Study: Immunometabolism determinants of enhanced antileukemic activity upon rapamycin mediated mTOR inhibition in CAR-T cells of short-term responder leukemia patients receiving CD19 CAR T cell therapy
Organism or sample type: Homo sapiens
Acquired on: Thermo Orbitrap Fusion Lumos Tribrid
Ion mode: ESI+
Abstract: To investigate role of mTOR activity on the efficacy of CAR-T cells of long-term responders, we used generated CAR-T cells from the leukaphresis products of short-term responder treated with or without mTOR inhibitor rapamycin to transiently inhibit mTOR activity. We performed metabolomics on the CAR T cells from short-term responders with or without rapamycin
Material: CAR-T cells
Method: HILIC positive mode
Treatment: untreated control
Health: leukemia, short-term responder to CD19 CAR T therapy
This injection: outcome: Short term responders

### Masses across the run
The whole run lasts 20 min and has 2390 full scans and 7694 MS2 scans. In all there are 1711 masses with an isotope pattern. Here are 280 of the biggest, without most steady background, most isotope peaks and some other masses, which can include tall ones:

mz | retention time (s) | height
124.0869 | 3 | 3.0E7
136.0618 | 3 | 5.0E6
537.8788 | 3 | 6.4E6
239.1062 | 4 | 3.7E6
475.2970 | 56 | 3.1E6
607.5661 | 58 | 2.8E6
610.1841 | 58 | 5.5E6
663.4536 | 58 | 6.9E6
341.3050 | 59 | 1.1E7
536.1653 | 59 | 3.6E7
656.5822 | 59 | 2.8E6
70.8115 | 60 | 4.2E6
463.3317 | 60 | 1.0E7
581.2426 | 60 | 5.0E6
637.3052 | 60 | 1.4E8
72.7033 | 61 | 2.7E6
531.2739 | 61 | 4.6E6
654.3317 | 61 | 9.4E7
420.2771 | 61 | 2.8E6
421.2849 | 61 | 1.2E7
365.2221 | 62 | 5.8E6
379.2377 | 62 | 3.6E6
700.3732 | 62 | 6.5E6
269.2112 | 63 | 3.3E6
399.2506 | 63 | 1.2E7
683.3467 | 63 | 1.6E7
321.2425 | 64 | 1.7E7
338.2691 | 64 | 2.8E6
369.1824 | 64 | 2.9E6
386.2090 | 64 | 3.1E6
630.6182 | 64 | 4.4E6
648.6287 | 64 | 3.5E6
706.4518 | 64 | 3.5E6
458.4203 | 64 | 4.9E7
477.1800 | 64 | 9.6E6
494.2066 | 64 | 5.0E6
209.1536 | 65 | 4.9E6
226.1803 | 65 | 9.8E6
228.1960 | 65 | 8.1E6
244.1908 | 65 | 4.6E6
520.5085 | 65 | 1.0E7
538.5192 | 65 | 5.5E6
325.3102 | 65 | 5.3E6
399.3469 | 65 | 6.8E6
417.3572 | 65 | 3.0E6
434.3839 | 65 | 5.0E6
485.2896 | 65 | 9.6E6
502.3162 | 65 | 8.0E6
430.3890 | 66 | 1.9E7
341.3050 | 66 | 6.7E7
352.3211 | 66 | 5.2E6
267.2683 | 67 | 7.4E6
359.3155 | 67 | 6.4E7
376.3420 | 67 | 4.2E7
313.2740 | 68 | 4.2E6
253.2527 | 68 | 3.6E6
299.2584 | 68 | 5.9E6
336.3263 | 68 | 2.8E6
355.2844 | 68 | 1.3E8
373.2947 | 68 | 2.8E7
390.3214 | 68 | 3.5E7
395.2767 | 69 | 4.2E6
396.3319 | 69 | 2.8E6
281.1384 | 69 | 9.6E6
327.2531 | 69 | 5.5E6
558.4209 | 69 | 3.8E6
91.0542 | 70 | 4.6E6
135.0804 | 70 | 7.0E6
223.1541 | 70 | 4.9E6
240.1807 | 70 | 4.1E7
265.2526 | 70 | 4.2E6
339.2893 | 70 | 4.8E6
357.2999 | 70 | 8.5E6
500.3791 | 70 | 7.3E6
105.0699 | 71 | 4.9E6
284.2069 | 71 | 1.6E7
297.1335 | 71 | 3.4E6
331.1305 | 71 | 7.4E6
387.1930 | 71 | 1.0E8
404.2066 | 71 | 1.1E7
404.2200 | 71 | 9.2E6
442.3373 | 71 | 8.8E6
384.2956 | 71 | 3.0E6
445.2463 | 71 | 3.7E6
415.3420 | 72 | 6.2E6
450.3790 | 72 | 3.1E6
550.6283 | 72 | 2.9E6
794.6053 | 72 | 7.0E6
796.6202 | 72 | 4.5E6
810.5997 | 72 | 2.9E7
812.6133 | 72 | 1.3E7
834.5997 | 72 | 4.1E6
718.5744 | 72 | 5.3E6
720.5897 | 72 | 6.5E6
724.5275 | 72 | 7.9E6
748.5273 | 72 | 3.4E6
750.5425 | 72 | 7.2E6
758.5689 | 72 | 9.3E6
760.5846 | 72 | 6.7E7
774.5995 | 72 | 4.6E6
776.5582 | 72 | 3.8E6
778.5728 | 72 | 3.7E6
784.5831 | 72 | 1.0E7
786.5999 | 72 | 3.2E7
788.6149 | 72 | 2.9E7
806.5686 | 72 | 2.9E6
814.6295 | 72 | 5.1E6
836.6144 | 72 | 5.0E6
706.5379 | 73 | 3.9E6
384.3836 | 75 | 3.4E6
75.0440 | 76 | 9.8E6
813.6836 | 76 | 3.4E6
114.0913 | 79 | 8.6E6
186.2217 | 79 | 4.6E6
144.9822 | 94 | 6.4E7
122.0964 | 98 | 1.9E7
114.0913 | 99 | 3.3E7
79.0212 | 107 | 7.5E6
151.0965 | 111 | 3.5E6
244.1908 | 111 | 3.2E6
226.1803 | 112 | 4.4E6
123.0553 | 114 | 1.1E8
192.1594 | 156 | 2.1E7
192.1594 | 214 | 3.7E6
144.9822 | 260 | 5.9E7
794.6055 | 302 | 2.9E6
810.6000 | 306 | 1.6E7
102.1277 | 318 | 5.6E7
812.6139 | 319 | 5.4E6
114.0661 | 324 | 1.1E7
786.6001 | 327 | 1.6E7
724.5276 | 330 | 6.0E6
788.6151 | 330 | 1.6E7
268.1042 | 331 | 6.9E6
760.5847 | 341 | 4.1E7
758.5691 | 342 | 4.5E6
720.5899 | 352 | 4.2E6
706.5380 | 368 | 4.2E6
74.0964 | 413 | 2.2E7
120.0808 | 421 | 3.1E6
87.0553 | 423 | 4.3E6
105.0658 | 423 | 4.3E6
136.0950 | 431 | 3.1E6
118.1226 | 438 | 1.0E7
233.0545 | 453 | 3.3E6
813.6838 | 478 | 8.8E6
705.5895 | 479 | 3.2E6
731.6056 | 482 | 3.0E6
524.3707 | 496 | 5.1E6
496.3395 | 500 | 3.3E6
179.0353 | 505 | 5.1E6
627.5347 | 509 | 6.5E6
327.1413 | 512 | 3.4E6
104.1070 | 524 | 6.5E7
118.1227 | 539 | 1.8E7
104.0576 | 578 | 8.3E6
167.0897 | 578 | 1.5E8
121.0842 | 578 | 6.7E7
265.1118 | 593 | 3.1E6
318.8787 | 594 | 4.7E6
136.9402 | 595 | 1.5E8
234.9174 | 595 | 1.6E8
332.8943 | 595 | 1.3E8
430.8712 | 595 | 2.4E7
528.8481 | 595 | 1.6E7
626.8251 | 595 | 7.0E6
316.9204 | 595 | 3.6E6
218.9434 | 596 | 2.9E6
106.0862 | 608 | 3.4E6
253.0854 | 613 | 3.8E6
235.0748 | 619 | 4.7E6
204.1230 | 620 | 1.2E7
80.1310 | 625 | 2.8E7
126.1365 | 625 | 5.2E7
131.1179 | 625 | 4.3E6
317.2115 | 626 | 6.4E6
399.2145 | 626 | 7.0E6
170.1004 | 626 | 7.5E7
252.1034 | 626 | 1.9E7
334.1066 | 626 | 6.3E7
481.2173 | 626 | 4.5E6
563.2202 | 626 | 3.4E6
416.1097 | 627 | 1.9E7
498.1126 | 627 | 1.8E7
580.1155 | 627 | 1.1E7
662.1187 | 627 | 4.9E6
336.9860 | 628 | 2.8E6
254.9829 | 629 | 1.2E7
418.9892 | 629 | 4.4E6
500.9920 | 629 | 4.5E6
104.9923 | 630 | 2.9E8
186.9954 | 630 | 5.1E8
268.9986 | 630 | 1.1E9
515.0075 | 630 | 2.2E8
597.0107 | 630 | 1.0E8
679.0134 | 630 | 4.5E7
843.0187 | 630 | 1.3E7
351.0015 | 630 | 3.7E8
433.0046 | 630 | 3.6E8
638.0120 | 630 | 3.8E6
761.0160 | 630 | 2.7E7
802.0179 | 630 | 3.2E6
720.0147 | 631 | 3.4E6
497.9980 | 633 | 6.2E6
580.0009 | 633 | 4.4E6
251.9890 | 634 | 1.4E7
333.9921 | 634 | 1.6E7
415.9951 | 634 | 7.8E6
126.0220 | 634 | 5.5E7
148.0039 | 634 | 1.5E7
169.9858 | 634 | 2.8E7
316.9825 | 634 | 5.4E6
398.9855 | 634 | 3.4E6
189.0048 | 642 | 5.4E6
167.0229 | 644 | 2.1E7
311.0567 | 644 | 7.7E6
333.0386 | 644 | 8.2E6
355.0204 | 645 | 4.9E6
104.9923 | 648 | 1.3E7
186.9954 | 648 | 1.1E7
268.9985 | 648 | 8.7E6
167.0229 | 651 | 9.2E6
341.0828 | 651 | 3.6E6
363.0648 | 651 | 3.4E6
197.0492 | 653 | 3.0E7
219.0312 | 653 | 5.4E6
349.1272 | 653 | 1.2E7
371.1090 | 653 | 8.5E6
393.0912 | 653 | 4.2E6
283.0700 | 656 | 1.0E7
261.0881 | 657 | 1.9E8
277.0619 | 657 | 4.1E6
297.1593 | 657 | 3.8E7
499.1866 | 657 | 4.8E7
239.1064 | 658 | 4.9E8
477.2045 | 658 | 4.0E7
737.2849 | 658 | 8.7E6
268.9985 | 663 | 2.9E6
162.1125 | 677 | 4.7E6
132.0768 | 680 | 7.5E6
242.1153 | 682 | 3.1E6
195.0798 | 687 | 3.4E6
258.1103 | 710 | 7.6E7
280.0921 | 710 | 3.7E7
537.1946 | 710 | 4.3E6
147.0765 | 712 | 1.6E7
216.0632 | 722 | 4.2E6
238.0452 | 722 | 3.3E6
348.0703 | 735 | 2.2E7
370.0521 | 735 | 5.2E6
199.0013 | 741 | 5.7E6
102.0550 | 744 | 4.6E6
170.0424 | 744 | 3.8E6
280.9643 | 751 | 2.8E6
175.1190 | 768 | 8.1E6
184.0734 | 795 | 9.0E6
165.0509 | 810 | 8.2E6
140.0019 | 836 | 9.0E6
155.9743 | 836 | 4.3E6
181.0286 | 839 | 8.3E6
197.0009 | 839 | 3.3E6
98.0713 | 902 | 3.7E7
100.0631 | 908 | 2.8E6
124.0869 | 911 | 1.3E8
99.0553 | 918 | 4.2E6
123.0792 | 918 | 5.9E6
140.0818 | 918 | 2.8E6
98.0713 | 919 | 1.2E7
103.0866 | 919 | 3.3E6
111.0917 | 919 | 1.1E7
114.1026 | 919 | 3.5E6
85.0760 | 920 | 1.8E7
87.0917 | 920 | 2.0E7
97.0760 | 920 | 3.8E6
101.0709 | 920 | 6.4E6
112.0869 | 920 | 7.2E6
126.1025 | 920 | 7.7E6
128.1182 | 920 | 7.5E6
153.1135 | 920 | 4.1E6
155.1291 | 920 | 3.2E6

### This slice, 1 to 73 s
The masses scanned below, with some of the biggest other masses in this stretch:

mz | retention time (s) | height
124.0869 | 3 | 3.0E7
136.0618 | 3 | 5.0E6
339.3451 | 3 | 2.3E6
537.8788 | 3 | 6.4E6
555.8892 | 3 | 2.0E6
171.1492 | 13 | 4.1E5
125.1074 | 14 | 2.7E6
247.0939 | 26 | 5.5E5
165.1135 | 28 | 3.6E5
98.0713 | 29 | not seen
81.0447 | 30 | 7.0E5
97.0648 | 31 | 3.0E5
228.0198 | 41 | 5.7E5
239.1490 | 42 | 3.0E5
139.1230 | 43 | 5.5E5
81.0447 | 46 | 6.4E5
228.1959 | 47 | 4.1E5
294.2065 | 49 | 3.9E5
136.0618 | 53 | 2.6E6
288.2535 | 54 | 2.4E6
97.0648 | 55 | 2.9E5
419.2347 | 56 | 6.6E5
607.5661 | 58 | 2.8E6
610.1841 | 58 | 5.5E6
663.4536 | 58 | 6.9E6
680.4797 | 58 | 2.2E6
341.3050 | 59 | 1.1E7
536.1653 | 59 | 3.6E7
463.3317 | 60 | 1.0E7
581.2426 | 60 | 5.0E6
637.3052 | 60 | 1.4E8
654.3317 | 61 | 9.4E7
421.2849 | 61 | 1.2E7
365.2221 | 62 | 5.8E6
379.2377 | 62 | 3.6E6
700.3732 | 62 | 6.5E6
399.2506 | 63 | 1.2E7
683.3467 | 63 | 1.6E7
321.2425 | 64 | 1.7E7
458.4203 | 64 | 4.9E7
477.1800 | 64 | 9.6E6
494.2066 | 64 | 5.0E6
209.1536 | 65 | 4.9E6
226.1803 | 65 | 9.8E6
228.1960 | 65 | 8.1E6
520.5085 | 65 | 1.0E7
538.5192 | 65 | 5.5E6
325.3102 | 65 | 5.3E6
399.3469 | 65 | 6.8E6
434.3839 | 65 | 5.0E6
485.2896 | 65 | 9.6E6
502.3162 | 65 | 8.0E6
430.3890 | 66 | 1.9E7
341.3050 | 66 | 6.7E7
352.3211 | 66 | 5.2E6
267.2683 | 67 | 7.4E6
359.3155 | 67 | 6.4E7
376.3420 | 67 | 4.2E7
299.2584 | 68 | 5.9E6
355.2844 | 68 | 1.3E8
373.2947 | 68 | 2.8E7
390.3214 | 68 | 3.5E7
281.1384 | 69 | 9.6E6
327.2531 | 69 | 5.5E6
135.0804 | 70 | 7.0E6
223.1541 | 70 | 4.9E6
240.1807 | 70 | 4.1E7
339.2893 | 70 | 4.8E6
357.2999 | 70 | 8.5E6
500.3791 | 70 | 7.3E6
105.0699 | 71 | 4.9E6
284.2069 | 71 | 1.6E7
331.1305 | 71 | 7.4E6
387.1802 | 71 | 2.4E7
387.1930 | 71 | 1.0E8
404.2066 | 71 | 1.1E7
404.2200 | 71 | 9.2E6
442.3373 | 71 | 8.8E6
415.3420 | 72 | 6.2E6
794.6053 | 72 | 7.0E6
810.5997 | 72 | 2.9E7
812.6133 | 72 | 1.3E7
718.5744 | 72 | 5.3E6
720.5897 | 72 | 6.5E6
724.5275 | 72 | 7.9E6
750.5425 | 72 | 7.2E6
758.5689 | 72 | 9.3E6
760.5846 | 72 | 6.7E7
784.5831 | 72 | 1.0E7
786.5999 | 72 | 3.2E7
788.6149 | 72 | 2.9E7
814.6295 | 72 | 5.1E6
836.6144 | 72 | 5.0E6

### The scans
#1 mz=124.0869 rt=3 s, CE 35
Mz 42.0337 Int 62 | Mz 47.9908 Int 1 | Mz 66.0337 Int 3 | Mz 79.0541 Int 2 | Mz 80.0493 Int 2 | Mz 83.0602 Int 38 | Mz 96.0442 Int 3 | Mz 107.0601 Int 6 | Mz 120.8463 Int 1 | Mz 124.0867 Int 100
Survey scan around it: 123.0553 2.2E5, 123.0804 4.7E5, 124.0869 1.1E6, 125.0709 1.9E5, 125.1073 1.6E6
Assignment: The ion is C6H10N3+. (p = 1.00).
Peak assignments:
  42.0337 C2H4N+ (loss of C4H6N2)
  66.0337 C4H4N+ (loss of C2H6N2)
  83.0602 C4H7N2+ (loss of C2H3N)
  107.0601 C6H7N2+ (loss of NH3)
  124.0867 C6H10N3+ (precursor)

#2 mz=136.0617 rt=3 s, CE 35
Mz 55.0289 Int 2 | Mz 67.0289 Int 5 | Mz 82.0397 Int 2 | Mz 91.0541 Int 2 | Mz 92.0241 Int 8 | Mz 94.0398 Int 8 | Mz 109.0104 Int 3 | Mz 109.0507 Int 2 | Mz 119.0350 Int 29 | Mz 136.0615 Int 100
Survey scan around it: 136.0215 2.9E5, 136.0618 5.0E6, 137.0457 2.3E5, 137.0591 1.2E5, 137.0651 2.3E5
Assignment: C5H5N5, seen as [M+H]+. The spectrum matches Adenine, Nc1ncnc2[nH]cnc12 (MSI level 2). Stereochemistry is not determined.
Peak assignments:
  55.0289 C2H3N2+ (loss of C3H3N3)
  67.0289 C3H3N2+ (loss of C2H3N3)
  82.0397 C3H4N3+ (loss of C2H2N2)
  92.0241 C4H2N3+ (loss of CH4N2)
  94.0398 C4H4N3+ (loss of CH2N2)
  109.0507 C4H5N4+ (loss of HCN)
  119.0350 C5H3N4+ (loss of NH3)
  136.0615 C5H6N5+ (precursor)

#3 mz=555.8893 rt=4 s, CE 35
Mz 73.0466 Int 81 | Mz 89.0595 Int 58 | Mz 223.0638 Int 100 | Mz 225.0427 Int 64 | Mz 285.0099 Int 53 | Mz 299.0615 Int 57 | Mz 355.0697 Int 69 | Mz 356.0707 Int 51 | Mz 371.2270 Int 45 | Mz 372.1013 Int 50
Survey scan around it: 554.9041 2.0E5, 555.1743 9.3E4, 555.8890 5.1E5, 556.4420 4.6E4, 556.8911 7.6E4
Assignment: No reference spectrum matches. No formula scored well. Fragments with one fitting formula: 89.0595 C4H9O2+.

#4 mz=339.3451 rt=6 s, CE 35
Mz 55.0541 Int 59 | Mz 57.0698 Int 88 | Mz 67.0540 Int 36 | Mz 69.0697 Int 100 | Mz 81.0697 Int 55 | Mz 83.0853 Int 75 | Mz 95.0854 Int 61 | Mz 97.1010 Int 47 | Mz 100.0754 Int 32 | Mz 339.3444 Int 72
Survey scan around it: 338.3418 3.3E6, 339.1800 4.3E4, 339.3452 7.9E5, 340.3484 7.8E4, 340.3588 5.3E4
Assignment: Tentatively the lipid FA 22:1 amide (C22H43NO, [M+H]+). The selected precursor is its M+1 isotope peak. (p = 0.91)

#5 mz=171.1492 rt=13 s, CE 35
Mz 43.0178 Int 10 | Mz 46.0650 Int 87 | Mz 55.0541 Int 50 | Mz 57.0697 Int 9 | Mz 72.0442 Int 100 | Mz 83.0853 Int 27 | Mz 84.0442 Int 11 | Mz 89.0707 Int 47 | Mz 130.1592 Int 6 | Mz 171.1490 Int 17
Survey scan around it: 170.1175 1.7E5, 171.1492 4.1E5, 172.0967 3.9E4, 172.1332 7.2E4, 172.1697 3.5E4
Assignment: 3-Cyclohexyl-1,1-dimethylurea, CN(C)C(=O)NC1CCCCC1 or a close isomer (C9H18N2O, [M+H]+). (p = 0.95). Likely class: Organic carbonic acids and derivatives.
Ranked candidates for C9H18N2O [M+H]+:
  3-Cyclohexyl-1,1-dimethylurea, CN(C)C(=O)NC1CCCCC1 (46%)
  none of these (54%)
Peak assignments:
  43.0178 C2H3O+
  46.0650 C2H8N+
  55.0541 C4H7+
  57.0697 C4H9+
  72.0442 C3H6NO+ (loss of C6H13N)
  83.0853 C6H11+ (loss of C3H8N2O)
  84.0442 C4H6NO+ (loss of C5H13N)
  89.0707 C3H9N2O+ (loss of C6H10)
  171.1490 C9H19N2O+ (precursor)

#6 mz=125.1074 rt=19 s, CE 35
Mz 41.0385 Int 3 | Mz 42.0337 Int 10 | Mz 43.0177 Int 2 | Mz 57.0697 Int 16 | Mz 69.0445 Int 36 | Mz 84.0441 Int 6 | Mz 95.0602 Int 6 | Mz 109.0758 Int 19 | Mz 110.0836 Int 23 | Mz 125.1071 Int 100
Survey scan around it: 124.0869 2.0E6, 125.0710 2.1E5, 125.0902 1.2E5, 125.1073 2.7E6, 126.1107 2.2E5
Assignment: The ion is C7H13N2+. (p = 1.00).
Peak assignments:
  41.0385 C3H5+ (loss of C4H8N2)
  42.0337 C2H4N+ (loss of C5H9N)
  57.0697 C4H9+ (loss of C3H4N2)
  69.0445 C3H5N2+ (loss of C4H8)
  95.0602 C5H7N2+ (loss of C2H6)
  109.0758 C6H9N2+ (loss of CH4)
  125.1071 C7H13N2+ (precursor)

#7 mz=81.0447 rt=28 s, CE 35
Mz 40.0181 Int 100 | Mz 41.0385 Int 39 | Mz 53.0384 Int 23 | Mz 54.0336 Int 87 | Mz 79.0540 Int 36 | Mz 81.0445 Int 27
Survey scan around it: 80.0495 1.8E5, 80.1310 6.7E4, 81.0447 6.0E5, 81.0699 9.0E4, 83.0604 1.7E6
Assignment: The ion is C4H5N2+. (p = 1.00).
Peak assignments:
  40.0181 C2H2N+ (loss of C2H3N)
  41.0385 C3H5+ (loss of CN2)
  54.0336 C3H4N+ (loss of HCN)
  81.0445 C4H5N2+ (precursor)

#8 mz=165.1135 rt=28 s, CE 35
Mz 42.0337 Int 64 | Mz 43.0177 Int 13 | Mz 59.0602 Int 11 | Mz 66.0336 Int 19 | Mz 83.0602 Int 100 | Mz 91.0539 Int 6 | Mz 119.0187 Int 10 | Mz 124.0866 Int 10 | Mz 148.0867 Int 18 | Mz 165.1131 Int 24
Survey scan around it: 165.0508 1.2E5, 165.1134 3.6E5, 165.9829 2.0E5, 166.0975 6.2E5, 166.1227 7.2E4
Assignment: The ion is C8H13N4+. (p = 0.94).
Peak assignments:
  42.0337 C2H4N+
  59.0602 C2H7N2+
  66.0336 C4H4N+ (loss of C4H9N3)
  83.0602 C4H7N2+ (loss of C4H6N2)
  124.0866 C6H10N3+ (loss of C2H3N)
  148.0867 C8H10N3+ (loss of NH3)
  165.1131 C8H13N4+ (precursor)

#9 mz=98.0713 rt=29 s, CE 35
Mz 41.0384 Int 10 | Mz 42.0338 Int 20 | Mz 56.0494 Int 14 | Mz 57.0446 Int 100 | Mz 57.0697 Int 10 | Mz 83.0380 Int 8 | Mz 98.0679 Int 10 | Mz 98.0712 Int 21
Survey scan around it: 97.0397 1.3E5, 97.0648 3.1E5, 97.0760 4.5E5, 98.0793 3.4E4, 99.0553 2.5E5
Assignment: The ion is C4H8N3+. (p = 1.00).
Peak assignments:
  41.0384 C3H5+ (loss of CH3N3)
  42.0338 C2H4N+ (loss of C2H4N2)
  56.0494 C3H6N+ (loss of CH2N2)
  57.0446 C2H5N2+ (loss of C2H3N)
  98.0712 C4H8N3+ (precursor)

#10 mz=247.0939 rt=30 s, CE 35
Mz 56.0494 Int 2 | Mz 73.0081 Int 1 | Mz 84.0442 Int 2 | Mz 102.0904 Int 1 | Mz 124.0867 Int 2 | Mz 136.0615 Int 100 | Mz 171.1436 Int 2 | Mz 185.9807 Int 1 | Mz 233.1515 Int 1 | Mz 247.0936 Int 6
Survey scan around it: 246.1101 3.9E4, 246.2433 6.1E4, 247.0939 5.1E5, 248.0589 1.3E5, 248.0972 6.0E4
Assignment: The ion is C10H11N6O2+. (p = 0.95).
Ranked candidates for C10H10N6O2 [M+H]+:
  Nc1ncnc2c1ncn2C1CCC(=O)NC1=O (in silico) (9%)
  O=C1CCC(C(=O)Nc2ncnc3nc[nH]c23)N1 (in silico) (6%)
  none of these (85%)
Peak assignments:
  136.0615 C5H6N5+
  247.0936 C10H11N6O2+ (precursor)

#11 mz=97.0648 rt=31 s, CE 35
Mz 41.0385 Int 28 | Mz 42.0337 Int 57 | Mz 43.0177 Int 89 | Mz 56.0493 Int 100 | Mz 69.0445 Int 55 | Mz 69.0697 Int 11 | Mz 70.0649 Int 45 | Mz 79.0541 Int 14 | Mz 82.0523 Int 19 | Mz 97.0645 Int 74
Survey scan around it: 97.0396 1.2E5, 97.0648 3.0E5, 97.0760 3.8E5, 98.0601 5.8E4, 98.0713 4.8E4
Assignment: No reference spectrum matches. No formula scored well. Fragments with one fitting formula: 79.0541 C6H7+, 69.0697 C5H9+, 69.0445 C3H5N2+, 56.0493 C3H6N+, 43.0177 C2H3O+, 42.0337 C2H4N+, 41.0385 C3H5+. The spectrum may be mixed.

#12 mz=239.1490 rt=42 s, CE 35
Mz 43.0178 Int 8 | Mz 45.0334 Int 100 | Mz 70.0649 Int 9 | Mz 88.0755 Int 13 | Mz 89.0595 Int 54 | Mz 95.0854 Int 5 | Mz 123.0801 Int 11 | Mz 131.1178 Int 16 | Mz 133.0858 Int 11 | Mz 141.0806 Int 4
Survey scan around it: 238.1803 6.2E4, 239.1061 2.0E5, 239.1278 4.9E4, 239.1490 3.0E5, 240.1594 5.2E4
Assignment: Likely pentaethylene glycol, OCCOCCOCCOCCOCCO or a close isomer (C10H22O6, [M+H]+). (p = 0.77). Likely class: Organooxygen compounds.
Ranked candidates for C10H22O6 [M+H]+:
  pentaethylene glycol, OCCOCCOCCOCCOCCO (32%)
  none of these (68%)
Peak assignments:
  43.0178 C2H3O+
  45.0334 C2H5O+
  89.0595 C4H9O2+
  95.0854 C7H11+
  123.0801 C8H11O+
  133.0858 C6H13O3+

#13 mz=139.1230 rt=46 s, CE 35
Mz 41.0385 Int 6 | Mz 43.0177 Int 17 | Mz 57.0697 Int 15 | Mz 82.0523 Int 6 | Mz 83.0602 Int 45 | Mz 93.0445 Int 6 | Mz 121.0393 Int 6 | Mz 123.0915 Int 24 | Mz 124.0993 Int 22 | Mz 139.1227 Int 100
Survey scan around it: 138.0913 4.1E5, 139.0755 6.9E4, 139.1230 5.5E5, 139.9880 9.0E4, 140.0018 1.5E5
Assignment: The ion is C8H15N2+. (p = 0.99).
Peak assignments:
  41.0385 C3H5+ (loss of C5H10N2)
  57.0697 C4H9+ (loss of C4H6N2)
  83.0602 C4H7N2+ (loss of C4H8)
  123.0915 C7H11N2+ (loss of CH4)
  139.1227 C8H15N2+ (precursor)

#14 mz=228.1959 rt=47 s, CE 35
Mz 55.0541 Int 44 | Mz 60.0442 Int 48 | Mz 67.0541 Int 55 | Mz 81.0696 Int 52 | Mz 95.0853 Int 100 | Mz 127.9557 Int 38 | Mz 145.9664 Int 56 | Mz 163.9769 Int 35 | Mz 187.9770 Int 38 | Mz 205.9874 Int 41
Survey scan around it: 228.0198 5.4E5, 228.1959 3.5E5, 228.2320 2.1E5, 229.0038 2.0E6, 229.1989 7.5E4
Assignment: Tentative composition C13H26NO2+. (p = 0.80) The spectrum may be mixed.
Peak assignments:
  55.0541 C4H7+
  60.0442 C2H6NO+
  67.0541 C5H7+
  81.0696 C6H9+
  95.0853 C7H11+

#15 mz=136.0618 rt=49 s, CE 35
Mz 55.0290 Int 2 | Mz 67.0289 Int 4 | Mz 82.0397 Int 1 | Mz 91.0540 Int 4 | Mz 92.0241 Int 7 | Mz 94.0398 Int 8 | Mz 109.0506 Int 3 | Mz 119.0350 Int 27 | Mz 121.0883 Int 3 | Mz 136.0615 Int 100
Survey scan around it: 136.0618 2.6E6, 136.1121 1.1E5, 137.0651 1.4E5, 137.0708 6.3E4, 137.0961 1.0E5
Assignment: [M+H]+ of Adenine (C5H5N5); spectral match. Nc1ncnc2[nH]cnc12 Regioisomers cannot be ruled out by MS2.
Peak assignments:
  55.0290 C2H3N2+ (loss of C3H3N3)
  67.0289 C3H3N2+ (loss of C2H3N3)
  82.0397 C3H4N3+ (loss of C2H2N2)
  92.0241 C4H2N3+ (loss of CH4N2)
  94.0398 C4H4N3+ (loss of CH2N2)
  109.0506 C4H5N4+ (loss of HCN)
  119.0350 C5H3N4+ (loss of NH3)
  136.0615 C5H6N5+ (precursor)

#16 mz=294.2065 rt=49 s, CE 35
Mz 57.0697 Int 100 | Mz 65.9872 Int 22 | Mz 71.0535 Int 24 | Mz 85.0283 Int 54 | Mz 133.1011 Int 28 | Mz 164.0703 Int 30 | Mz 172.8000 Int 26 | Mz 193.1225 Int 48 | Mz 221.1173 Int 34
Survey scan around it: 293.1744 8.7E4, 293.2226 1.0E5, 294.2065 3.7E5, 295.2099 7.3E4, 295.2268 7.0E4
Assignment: The ion is C17H28NO3+. (p = 0.97).
Peak assignments:
  57.0697 C4H9+
  85.0283 C4H5O2+
  133.1011 C10H13+
  164.0703 C9H10NO2+
  193.1225 C12H17O2+
  221.1173 C13H17O3+ (loss of C4H11N)

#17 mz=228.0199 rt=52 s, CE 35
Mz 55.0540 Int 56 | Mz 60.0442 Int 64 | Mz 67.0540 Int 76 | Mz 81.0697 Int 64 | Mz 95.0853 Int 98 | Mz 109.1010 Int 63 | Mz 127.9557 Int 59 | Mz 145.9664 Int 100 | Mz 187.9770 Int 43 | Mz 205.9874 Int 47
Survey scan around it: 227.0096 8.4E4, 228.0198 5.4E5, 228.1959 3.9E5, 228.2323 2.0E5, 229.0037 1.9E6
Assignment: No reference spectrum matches. No formula scored well. The spectrum may be mixed.

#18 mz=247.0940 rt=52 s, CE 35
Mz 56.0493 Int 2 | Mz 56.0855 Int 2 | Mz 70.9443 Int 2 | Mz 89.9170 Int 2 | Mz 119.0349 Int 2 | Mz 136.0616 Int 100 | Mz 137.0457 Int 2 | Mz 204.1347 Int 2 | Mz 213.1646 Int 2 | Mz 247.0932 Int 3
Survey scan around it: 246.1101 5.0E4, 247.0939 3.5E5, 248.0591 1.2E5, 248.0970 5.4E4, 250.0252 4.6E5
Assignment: Tentative composition C10H11N6O2+. (p = 0.77).
Peak assignments:
  136.0616 C5H6N5+
  247.0932 C10H11N6O2+ (precursor)

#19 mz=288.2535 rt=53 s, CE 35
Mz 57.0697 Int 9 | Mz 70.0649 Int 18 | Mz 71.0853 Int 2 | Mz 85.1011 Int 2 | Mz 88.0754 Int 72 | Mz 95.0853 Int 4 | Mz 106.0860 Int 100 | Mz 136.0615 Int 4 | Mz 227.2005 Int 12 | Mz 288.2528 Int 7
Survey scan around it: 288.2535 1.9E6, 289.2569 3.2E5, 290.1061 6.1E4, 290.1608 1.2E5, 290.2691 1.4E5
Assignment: [M+H]+ of Lauryl diethanolamide (C16H33NO3); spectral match. CCCCCCCCCCCC(=O)N(CCO)CCO Chain, branch and double-bond positions are not determined.
Peak assignments:
  57.0697 C4H9+
  70.0649 C4H8N+
  71.0853 C5H11+
  85.1011 C6H13+
  88.0754 C4H10NO+
  95.0853 C7H11+
  106.0860 C4H12NO2+
  227.2005 C14H27O2+ (loss of C2H7NO)
  288.2528 C16H34NO3+ (precursor)

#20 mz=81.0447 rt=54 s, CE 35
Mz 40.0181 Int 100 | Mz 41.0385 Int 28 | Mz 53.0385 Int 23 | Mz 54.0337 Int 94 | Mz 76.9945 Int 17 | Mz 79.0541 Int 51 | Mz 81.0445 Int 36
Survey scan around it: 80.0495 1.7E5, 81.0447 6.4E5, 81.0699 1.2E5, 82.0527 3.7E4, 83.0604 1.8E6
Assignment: The ion is C4H5N2+. (p = 1.00).
Peak assignments:
  40.0181 C2H2N+ (loss of C2H3N)
  41.0385 C3H5+ (loss of CN2)
  54.0337 C3H4N+ (loss of HCN)
  81.0445 C4H5N2+ (precursor)

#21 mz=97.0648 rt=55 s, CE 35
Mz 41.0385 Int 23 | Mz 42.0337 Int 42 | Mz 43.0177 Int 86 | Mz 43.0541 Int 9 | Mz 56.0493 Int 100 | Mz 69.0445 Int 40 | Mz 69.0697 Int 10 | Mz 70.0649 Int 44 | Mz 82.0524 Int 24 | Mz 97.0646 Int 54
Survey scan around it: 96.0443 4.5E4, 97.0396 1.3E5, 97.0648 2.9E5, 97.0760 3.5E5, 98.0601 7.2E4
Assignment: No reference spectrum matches. No formula scored well. Fragments with one fitting formula: 69.0697 C5H9+, 69.0445 C3H5N2+, 56.0493 C3H6N+, 43.0541 C3H7+, 43.0177 C2H3O+, 42.0337 C2H4N+, 41.0385 C3H5+. The spectrum may be mixed.

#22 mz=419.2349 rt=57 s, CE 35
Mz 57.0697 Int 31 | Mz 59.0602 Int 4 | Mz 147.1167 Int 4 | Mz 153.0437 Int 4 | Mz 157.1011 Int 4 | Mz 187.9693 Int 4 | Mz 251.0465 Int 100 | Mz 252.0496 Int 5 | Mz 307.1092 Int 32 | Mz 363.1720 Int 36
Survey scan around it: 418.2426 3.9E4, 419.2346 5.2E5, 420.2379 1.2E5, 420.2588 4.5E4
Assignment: [M+H]+ of C24H35O4P; a weak lead is CC(C)(C)c1ccc(OP(=O)(O)Oc2ccccc2C(C)(C)C)c(C(C)(C)C)c1 or something close to it. (p = 0.50). Likely class: Organic phosphoric acids and derivatives.
Ranked candidates for C24H35O4P [M+H]+:
  CC(C)(C)c1ccc(OP(=O)(O)Oc2ccccc2C(C)(C)C)c(C(C)(C)C)c1 (22%)
  CC(C)(C)c1ccc(OP(=O)(O)Oc2ccc(C(C)(C)C)cc2C(C)(C)C)cc1 (in silico) (5%)
  none of these (73%)
Peak assignments:
  57.0697 C4H9+
  147.1167 C11H15+
  157.1011 C12H13+
  251.0465 C12H12O4P+
  307.1092 C16H20O4P+
  363.1720 C20H28O4P+ (loss of C4H8)

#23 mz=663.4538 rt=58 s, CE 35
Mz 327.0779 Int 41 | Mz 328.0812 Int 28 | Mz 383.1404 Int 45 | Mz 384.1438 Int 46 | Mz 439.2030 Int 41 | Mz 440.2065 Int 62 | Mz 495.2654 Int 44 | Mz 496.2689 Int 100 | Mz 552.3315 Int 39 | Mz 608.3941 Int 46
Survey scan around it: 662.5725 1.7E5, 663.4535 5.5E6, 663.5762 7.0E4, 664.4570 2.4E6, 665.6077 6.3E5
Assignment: The ion is C42H64O4P+.

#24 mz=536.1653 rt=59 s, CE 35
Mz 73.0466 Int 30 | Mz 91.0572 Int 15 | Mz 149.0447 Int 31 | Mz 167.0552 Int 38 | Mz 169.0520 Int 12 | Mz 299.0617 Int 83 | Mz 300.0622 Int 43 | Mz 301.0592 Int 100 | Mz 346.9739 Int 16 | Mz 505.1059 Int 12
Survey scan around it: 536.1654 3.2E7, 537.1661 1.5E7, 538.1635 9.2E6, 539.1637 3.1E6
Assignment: Likely siloxane background ion. A better scan would help confirm this. (p = 0.93)

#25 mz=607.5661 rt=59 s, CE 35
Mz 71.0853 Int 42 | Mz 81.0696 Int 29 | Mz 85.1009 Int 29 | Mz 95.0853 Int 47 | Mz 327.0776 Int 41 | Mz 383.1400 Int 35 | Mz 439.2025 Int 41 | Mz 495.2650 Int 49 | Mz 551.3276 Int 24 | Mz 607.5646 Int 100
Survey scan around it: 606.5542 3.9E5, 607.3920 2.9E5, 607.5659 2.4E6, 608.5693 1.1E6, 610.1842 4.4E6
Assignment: The ion is C39H75O4+. (p = 0.96). Likely class: Glycerolipids.
Peak assignments:
  71.0853 C5H11+
  81.0696 C6H9+
  85.1009 C6H13+
  95.0853 C7H11+
  607.5646 C39H75O4+ (precursor)

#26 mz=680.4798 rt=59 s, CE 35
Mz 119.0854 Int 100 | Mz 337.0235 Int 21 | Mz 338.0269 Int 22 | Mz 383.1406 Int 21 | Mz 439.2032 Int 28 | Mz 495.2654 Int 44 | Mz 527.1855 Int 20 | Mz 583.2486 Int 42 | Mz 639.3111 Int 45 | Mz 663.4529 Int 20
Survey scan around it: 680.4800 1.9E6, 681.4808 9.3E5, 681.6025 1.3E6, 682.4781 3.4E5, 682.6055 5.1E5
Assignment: [M+NH4]+ of C42H63O4P; best candidate, uncertain: Tris(2,4-di-tert-butylphenyl)phosphate, CC(C)(C)c1ccc(OP(=O)(Oc2ccc(C(C)(C)C)cc2C(C)(C)C)Oc2ccc(C(C)(C)C)cc2C(C)(C)C)c(C(C)(C)C)c1. Another ion of the same compound would help confirm this. (p = 0.65).
Peak assignments:
  119.0854 C9H11+
  383.1406 C22H24O4P+
  439.2032 C26H32O4P+
  495.2654 C30H40O4P+
  663.4529 C42H64O4P+ (loss of NH3)

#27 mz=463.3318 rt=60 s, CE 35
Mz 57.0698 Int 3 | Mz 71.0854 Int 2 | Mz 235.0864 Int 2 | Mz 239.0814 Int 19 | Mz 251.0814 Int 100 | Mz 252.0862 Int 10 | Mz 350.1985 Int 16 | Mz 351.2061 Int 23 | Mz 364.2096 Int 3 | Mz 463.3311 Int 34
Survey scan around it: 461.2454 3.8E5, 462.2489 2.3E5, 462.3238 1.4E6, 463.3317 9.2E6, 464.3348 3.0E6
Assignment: [M+H]+ of C30H42N2O2; a weak lead is 1,4-bis(octylamino)anthracene-9,10-dione, CCCCCCCCNc1ccc(NCCCCCCCC)c2c1C(=O)c1ccccc1C2=O or something close to it. (p = 0.52). Likely class: Anthracenes.
Ranked candidates for C30H42N2O2 [M+H]+:
  1,4-bis(octylamino)anthracene-9,10-dione, CCCCCCCCNc1ccc(NCCCCCCCC)c2c1C(=O)c1ccccc1C2=O (26%)
  1,4-bis(2-ethylhexylamino)anthracene-9,10-dione, CCCCC(CC)CNc1ccc(NCC(CC)CCCC)c2c1C(=O)c1ccccc1C2=O (26%)
  none of these (48%)
Peak assignments:
  239.0814 C14H11N2O2+
  251.0814 C15H11N2O2+
  350.1985 C22H26N2O2+•
  351.2061 C22H27N2O2+
  463.3311 C30H43N2O2+ (precursor)

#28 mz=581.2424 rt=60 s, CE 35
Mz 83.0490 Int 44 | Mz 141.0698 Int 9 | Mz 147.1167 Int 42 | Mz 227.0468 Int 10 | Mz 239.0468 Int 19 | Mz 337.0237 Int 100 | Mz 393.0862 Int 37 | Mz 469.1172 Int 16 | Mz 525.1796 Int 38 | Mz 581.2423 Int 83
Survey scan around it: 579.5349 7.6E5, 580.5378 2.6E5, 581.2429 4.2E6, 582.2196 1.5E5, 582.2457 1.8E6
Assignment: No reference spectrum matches. No formula scored well. Mass differences fit C4H8 to 525.1796. Fragments with one fitting formula: 147.1167 C11H15+, 141.0698 C11H9+, 83.0490 C5H7O+.

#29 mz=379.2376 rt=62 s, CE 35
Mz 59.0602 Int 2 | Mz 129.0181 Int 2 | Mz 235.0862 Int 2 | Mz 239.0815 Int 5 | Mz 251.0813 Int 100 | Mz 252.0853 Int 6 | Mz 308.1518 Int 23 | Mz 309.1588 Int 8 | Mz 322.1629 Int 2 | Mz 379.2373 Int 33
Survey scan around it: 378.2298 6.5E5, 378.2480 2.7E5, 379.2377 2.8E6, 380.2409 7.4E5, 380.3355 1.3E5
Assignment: [M+H]+ of C24H30N2O2; best candidate, uncertain: 1,4-bis(pentylamino)anthracene-9,10-dione, CCCCCNc1ccc(NCCCCC)c2c1C(=O)c1ccccc1C2=O. (p = 0.50).
Ranked candidates for C24H30N2O2 [M+H]+:
  1,4-bis(pentylamino)anthracene-9,10-dione, CCCCCNc1ccc(NCCCCC)c2c1C(=O)c1ccccc1C2=O (50%)
  1,4-bis(3-methylbutylamino)anthracene-9,10-dione, CC(C)CCNc1ccc(NCCC(C)C)c2c1C(=O)c1ccccc1C2=O (10%)
  none of these (40%)
Peak assignments:
  239.0815 C14H11N2O2+
  251.0813 C15H11N2O2+
  308.1518 C19H20N2O2+•
  309.1588 C19H21N2O2+ (loss of C5H10)
  379.2373 C24H31N2O2+ (precursor)

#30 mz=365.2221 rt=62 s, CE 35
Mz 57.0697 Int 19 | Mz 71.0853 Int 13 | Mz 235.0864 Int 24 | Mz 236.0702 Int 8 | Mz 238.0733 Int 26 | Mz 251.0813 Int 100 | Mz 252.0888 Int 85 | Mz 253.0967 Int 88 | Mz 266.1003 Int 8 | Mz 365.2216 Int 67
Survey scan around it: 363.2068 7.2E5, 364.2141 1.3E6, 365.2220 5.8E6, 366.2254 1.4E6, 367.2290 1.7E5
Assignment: [M+H]+ of C23H28N2O2; a weak lead is 1-(methylamino)-4-(octylamino)anthracene-9,10-dione, CCCCCCCCNc1ccc(NC)c2c1C(=O)c1ccccc1C2=O or something close to it. (p = 0.52). Likely class: Anthracenes.
Ranked candidates for C23H28N2O2 [M+H]+:
  1-(methylamino)-4-(octylamino)anthracene-9,10-dione, CCCCCCCCNc1ccc(NC)c2c1C(=O)c1ccccc1C2=O (35%)
  1-(2-ethylhexylamino)-4-(methylamino)anthracene-9,10-dione, CCCCC(CC)CNc1ccc(NC)c2c1C(=O)c1ccccc1C2=O (20%)
  none of these (45%)
Peak assignments:
  57.0697 C4H9+
  71.0853 C5H11+
  235.0864 C15H11N2O+
  236.0702 C15H10NO2+
  238.0733 C14H10N2O2+•
  251.0813 C15H11N2O2+
  252.0888 C15H12N2O2+•
  253.0967 C15H13N2O2+
  365.2216 C23H29N2O2+ (precursor)

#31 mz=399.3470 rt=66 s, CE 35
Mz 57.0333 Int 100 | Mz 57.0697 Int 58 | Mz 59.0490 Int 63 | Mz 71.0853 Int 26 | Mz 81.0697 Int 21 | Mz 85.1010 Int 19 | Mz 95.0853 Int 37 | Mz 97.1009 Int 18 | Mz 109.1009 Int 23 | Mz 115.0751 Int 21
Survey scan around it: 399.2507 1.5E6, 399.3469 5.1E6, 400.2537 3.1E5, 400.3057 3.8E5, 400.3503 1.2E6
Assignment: Ion C24H47O4+, likely [M+H]+ of C24H46O4; structure open. (p = 0.78).
Peak assignments:
  57.0333 C3H5O+
  57.0697 C4H9+
  59.0490 C3H7O+
  71.0853 C5H11+
  81.0697 C6H9+
  85.1010 C6H13+
  95.0853 C7H11+
  97.1009 C7H13+
  109.1009 C8H13+
  115.0751 C6H11O2+

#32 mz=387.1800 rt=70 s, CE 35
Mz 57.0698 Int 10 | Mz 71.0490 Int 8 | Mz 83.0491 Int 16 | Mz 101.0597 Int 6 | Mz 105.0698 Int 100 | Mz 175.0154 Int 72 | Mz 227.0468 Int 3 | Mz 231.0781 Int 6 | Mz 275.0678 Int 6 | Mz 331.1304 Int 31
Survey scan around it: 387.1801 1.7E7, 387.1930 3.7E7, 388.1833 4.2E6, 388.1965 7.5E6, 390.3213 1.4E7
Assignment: Tentative composition C22H27O6+. (p = 0.64) The spectrum may be mixed.
Ranked candidates for C22H26O6 [M+H]+:
  Cc1ccc(C2OC3COC(c4ccc(C)cc4)OC3C(C(O)CO)O2)cc1 (49%)
  none of these (51%)
Peak assignments:
  57.0698 C4H9+
  71.0490 C4H7O+
  83.0491 C5H7O+
  101.0597 C5H9O2+
  105.0698 C8H9+

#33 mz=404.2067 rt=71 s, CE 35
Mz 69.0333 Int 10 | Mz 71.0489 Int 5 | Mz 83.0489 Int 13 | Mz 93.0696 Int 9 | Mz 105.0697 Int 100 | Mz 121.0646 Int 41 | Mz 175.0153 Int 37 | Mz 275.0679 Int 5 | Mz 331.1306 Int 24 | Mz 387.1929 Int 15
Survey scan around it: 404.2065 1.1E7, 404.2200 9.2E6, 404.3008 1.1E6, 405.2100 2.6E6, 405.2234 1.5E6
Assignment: [M+NH4]+ of C22H26O6; a weak lead is Cc1ccc(C2OC3COC(c4ccc(C)cc4)OC3C(C(O)CO)O2)cc1 or something close to it. (p = 0.51).
Ranked candidates for C22H26O6 [M+NH4]+:
  Cc1ccc(C2OC3COC(c4ccc(C)cc4)OC3C(C(O)CO)O2)cc1 (28%)
  Cc1ccc(C2OCC(C(O)C(O)C3COC(c4ccc(C)cc4)O3)O2)cc1 (12%)
  Cc1ccccc1C1OC2COC(c3ccccc3C)OC2C(C(O)CO)O1 (5%)
  Cc1ccccc1C1(C)OC2COC(c3ccccc3)OC2C(C(O)CO)O1 (5%)
  Cc1ccc(C2OCC(C3OC(c4ccc(C)cc4)OC3C(O)CO)O2)cc1 (4%)
  none of these (46%)
Peak assignments:
  69.0333 C4H5O+
  71.0489 C4H7O+
  83.0489 C5H7O+
  93.0696 C7H9+
  105.0697 C8H9+
  121.0646 C8H9O+

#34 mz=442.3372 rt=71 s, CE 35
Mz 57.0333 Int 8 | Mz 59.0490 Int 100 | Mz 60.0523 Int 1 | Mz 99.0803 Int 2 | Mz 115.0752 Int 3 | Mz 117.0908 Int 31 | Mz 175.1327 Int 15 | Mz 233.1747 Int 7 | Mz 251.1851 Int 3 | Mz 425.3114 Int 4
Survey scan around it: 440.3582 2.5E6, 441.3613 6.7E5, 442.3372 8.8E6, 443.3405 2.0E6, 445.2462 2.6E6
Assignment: Likely PPG (7), CC(O)COC(C)COC(C)COC(C)COC(C)COC(C)COC(C)CO (C21H44O8, [M+NH4]+). (p = 0.86). Likely class: Organooxygen compounds.
Ranked candidates for C21H44O8 [M+NH4]+:
  PPG (7), CC(O)COC(C)COC(C)COC(C)COC(C)COC(C)COC(C)CO (86%)
  CC(O)COCC(C)OCC(C)OCC(C)OCC(C)OCC(C)OCC(C)O (3%)
  none of these (11%)
Peak assignments:
  57.0333 C3H5O+
  59.0490 C3H7O+
  117.0908 C6H13O2+
  175.1327 C9H19O3+
  233.1747 C12H25O4+

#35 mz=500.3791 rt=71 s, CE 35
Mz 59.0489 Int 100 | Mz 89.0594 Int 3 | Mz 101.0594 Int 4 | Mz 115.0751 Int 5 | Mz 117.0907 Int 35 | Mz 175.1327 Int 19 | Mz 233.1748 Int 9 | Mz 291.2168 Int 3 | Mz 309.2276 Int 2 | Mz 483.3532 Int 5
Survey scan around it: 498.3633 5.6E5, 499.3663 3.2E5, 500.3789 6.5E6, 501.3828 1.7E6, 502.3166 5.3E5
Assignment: Likely PPG (8), CC(O)COC(C)COC(C)COC(C)COC(C)COC(C)COC(C)COC(C)CO (C24H50O9, [M+NH4]+). (p = 0.71). Likely class: Organooxygen compounds.
Ranked candidates for C24H50O9 [M+NH4]+:
  PPG (8), CC(O)COC(C)COC(C)COC(C)COC(C)COC(C)COC(C)COC(C)CO (71%)
  CC(O)COC(C)COC(C)COC(C)COCC(C)OCC(C)OCC(C)OCC(C)O (6%)
  none of these (23%)
Peak assignments:
  59.0489 C3H7O+
  115.0751 C6H11O2+
  117.0907 C6H13O2+
  175.1327 C9H19O3+
  233.1748 C12H25O4+

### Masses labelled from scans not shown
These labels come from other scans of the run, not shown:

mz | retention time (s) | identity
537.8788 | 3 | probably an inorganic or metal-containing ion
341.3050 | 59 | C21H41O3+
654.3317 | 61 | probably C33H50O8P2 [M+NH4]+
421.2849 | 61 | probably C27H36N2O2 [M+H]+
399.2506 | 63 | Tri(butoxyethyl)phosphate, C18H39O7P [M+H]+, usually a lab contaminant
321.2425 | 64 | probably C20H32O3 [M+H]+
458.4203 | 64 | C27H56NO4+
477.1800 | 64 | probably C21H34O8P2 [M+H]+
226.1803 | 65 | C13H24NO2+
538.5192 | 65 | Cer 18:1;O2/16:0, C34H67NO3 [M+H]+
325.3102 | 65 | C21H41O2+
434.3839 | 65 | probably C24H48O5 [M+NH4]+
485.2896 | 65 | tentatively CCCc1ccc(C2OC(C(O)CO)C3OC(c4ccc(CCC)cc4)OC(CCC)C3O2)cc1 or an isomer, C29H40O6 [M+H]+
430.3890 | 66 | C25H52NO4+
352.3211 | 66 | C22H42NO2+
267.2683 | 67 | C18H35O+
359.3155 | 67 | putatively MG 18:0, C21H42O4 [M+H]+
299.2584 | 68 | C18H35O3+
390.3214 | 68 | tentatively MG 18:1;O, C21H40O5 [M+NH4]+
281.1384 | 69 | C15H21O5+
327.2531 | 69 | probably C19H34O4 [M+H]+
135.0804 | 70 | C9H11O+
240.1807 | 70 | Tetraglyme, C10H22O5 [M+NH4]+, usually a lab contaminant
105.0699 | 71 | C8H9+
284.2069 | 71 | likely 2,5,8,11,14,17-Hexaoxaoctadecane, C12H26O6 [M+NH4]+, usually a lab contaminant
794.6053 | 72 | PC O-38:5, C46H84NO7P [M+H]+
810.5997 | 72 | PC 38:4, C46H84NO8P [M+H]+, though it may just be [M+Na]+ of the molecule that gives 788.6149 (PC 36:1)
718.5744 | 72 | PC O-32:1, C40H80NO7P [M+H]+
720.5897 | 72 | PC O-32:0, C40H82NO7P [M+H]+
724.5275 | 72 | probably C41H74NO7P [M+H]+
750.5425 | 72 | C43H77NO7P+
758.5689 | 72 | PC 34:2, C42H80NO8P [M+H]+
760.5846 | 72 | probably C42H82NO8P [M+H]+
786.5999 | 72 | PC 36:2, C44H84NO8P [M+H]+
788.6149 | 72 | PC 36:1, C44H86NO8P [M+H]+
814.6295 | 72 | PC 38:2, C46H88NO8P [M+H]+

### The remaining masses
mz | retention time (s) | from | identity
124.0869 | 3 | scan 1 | C6H10N3+
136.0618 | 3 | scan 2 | putatively Adenine, C5H5N5 [M+H]+
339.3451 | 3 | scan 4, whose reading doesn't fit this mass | not assigned
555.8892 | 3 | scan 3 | not assigned
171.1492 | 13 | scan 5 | 3-Cyclohexyl-1,1-dimethylurea or an isomer, C9H18N2O [M+H]+
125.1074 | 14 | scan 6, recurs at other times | C7H13N2+ (perhaps background, or a peak's tail)
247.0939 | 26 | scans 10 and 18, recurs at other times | C10H11N6O2+ (perhaps background, or a peak's tail)
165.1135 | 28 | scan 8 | C8H13N4+
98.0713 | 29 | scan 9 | C4H8N3+ (not in the survey scan, so doubtful)
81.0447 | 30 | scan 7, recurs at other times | C4H5N2+ (perhaps background, or a peak's tail)
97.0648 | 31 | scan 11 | not assigned
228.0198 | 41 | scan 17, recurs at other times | not assigned (perhaps background, or a peak's tail)
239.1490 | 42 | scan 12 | likely pentaethylene glycol or an isomer, C10H22O6 [M+H]+, usually a lab contaminant
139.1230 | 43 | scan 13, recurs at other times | C8H15N2+ (perhaps background, or a peak's tail)
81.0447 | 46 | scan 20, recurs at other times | C4H5N2+ (perhaps background, or a peak's tail)
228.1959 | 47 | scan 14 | tentatively C13H26NO2+ (the spectrum may be mixed)
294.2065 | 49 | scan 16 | C17H28NO3+
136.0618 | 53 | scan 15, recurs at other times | putatively Adenine, C5H5N5 [M+H]+ (perhaps background, or a peak's tail)
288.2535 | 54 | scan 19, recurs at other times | putatively Lauryl diethanolamide or an isomer, C16H33NO3 [M+H]+, usually a lab contaminant (perhaps background, or a peak's tail)
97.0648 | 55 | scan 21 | not assigned
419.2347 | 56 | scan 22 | tentatively CC(C)(C)c1ccc(OP(=O)(O)Oc2ccccc2C(C)(C)C)c(C(C)(C)C)c1 or an isomer, C24H35O4P [M+H]+, usually a lab contaminant
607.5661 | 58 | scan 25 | C39H75O4+
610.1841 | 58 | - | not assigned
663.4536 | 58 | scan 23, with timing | probably [M+H]+ of the molecule that gives 680.4797 (tentatively Tris(2,4-di-tert-butylphenyl)phosphate), usually a lab contaminant
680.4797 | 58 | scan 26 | tentatively Tris(2,4-di-tert-butylphenyl)phosphate, C42H63O4P [M+NH4]+, usually a lab contaminant
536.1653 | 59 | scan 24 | probably a siloxane background ion
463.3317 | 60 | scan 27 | tentatively 1,4-bis(octylamino)anthracene-9,10-dione or an isomer, C30H42N2O2 [M+H]+, usually a lab contaminant
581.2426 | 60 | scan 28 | not assigned
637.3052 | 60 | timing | probably [M+H]+ of the molecule that gives 654.3317 (C33H50O8P2)
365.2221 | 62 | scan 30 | tentatively 1-(methylamino)-4-(octylamino)anthracene-9,10-dione or an isomer, C23H28N2O2 [M+H]+, usually a lab contaminant
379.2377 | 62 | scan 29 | tentatively 1,4-bis(pentylamino)anthracene-9,10-dione, C24H30N2O2 [M+H]+, usually a lab contaminant
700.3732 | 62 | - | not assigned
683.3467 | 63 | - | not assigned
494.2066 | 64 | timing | probably [M+NH4]+ of the molecule that gives 477.1800 (C21H34O8P2)
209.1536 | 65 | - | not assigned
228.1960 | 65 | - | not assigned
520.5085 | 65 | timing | probably [M+H-H2O]+ of the molecule that gives 538.5192 (Cer 18:1;O2/16:0)
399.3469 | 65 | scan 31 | probably C24H46O4 [M+H]+
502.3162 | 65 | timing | probably [M+NH4]+ of the molecule that gives 485.2896 (C29H40O6)
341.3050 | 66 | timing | probably [M+H-H2O]+ of the molecule that gives 359.3155 (putatively MG 18:0)
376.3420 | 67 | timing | probably [M+NH4]+ of the molecule that gives 359.3155 (putatively MG 18:0)
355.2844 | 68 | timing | probably [M+H-H2O]+ of the molecule that gives 390.3214 (tentatively MG 18:1;O)
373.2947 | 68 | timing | probably [M+H]+ of the molecule that gives 390.3214 (tentatively MG 18:1;O)
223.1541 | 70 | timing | probably [M+H]+ of the molecule that gives 240.1807 (Tetraglyme), usually a lab contaminant
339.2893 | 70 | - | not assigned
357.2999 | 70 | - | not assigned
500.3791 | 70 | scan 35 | likely PPG (8), C24H50O9 [M+NH4]+, usually a lab contaminant
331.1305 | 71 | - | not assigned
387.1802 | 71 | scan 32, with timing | probably [M+H]+ of the molecule that gives 404.2066 (C22H26O6)
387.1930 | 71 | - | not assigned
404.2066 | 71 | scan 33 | tentatively Cc1ccc(C2OC3COC(c4ccc(C)cc4)OC3C(C(O)CO)O2)cc1 or an isomer, C22H26O6 [M+NH4]+
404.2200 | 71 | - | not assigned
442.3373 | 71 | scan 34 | likely PPG (7), C21H44O8 [M+NH4]+, usually a lab contaminant
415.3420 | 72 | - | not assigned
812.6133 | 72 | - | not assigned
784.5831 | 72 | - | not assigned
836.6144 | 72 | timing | probably [M+Na]+ of the molecule that gives 814.6295 (PC 38:2)

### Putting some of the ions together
- At 58 s, 2 masses probably come from one molecule, tentatively Tris(2,4-di-tert-butylphenyl)phosphate (C42H63O4P), usually a lab contaminant: 680.4797 [M+NH4]+ and 663.4536 [M+H]+.
- At 61 s, 2 masses probably come from one molecule, C33H50O8P2: 654.3317 [M+NH4]+ and 637.3052 [M+H]+.
- At 64 s, 2 masses probably come from one molecule, C21H34O8P2: 477.1800 [M+H]+ and 494.2066 [M+NH4]+.
- At 65 s, 2 masses probably come from one molecule, Cer 18:1;O2/16:0 (C34H67NO3): 538.5192 [M+H]+ and 520.5085 [M+H-H2O]+.
- At 65 s, 2 masses probably come from one molecule, tentatively CCCc1ccc(C2OC(C(O)CO)C3OC(c4ccc(CCC)cc4)OC(CCC)C3O2)cc1 or an isomer (C29H40O6): 485.2896 [M+H]+ and 502.3162 [M+NH4]+.
- At 67 s, 3 masses probably come from one molecule, putatively MG 18:0 (C21H42O4): 359.3155 [M+H]+, 376.3420 [M+NH4]+ and 341.3050 [M+H-H2O]+.
- At 68 s, 3 masses probably come from one molecule, tentatively MG 18:1;O (C21H40O5): 390.3214 [M+NH4]+, 373.2947 [M+H]+ and 355.2844 [M+H-H2O]+.
- At 70 s, 2 masses probably come from one molecule, Tetraglyme (C10H22O5), usually a lab contaminant: 240.1807 [M+NH4]+ and 223.1541 [M+H]+.
- At 71 s, 2 masses probably come from one molecule, tentatively Cc1ccc(C2OC3COC(c4ccc(C)cc4)OC3C(C(O)CO)O2)cc1 or an isomer (C22H26O6): 404.2066 [M+NH4]+ and 387.1802 [M+H]+.
- At 72 s, 2 masses probably come from one molecule, PC 38:2 (C46H88NO8P): 814.6295 [M+H]+ and 836.6144 [M+Na]+.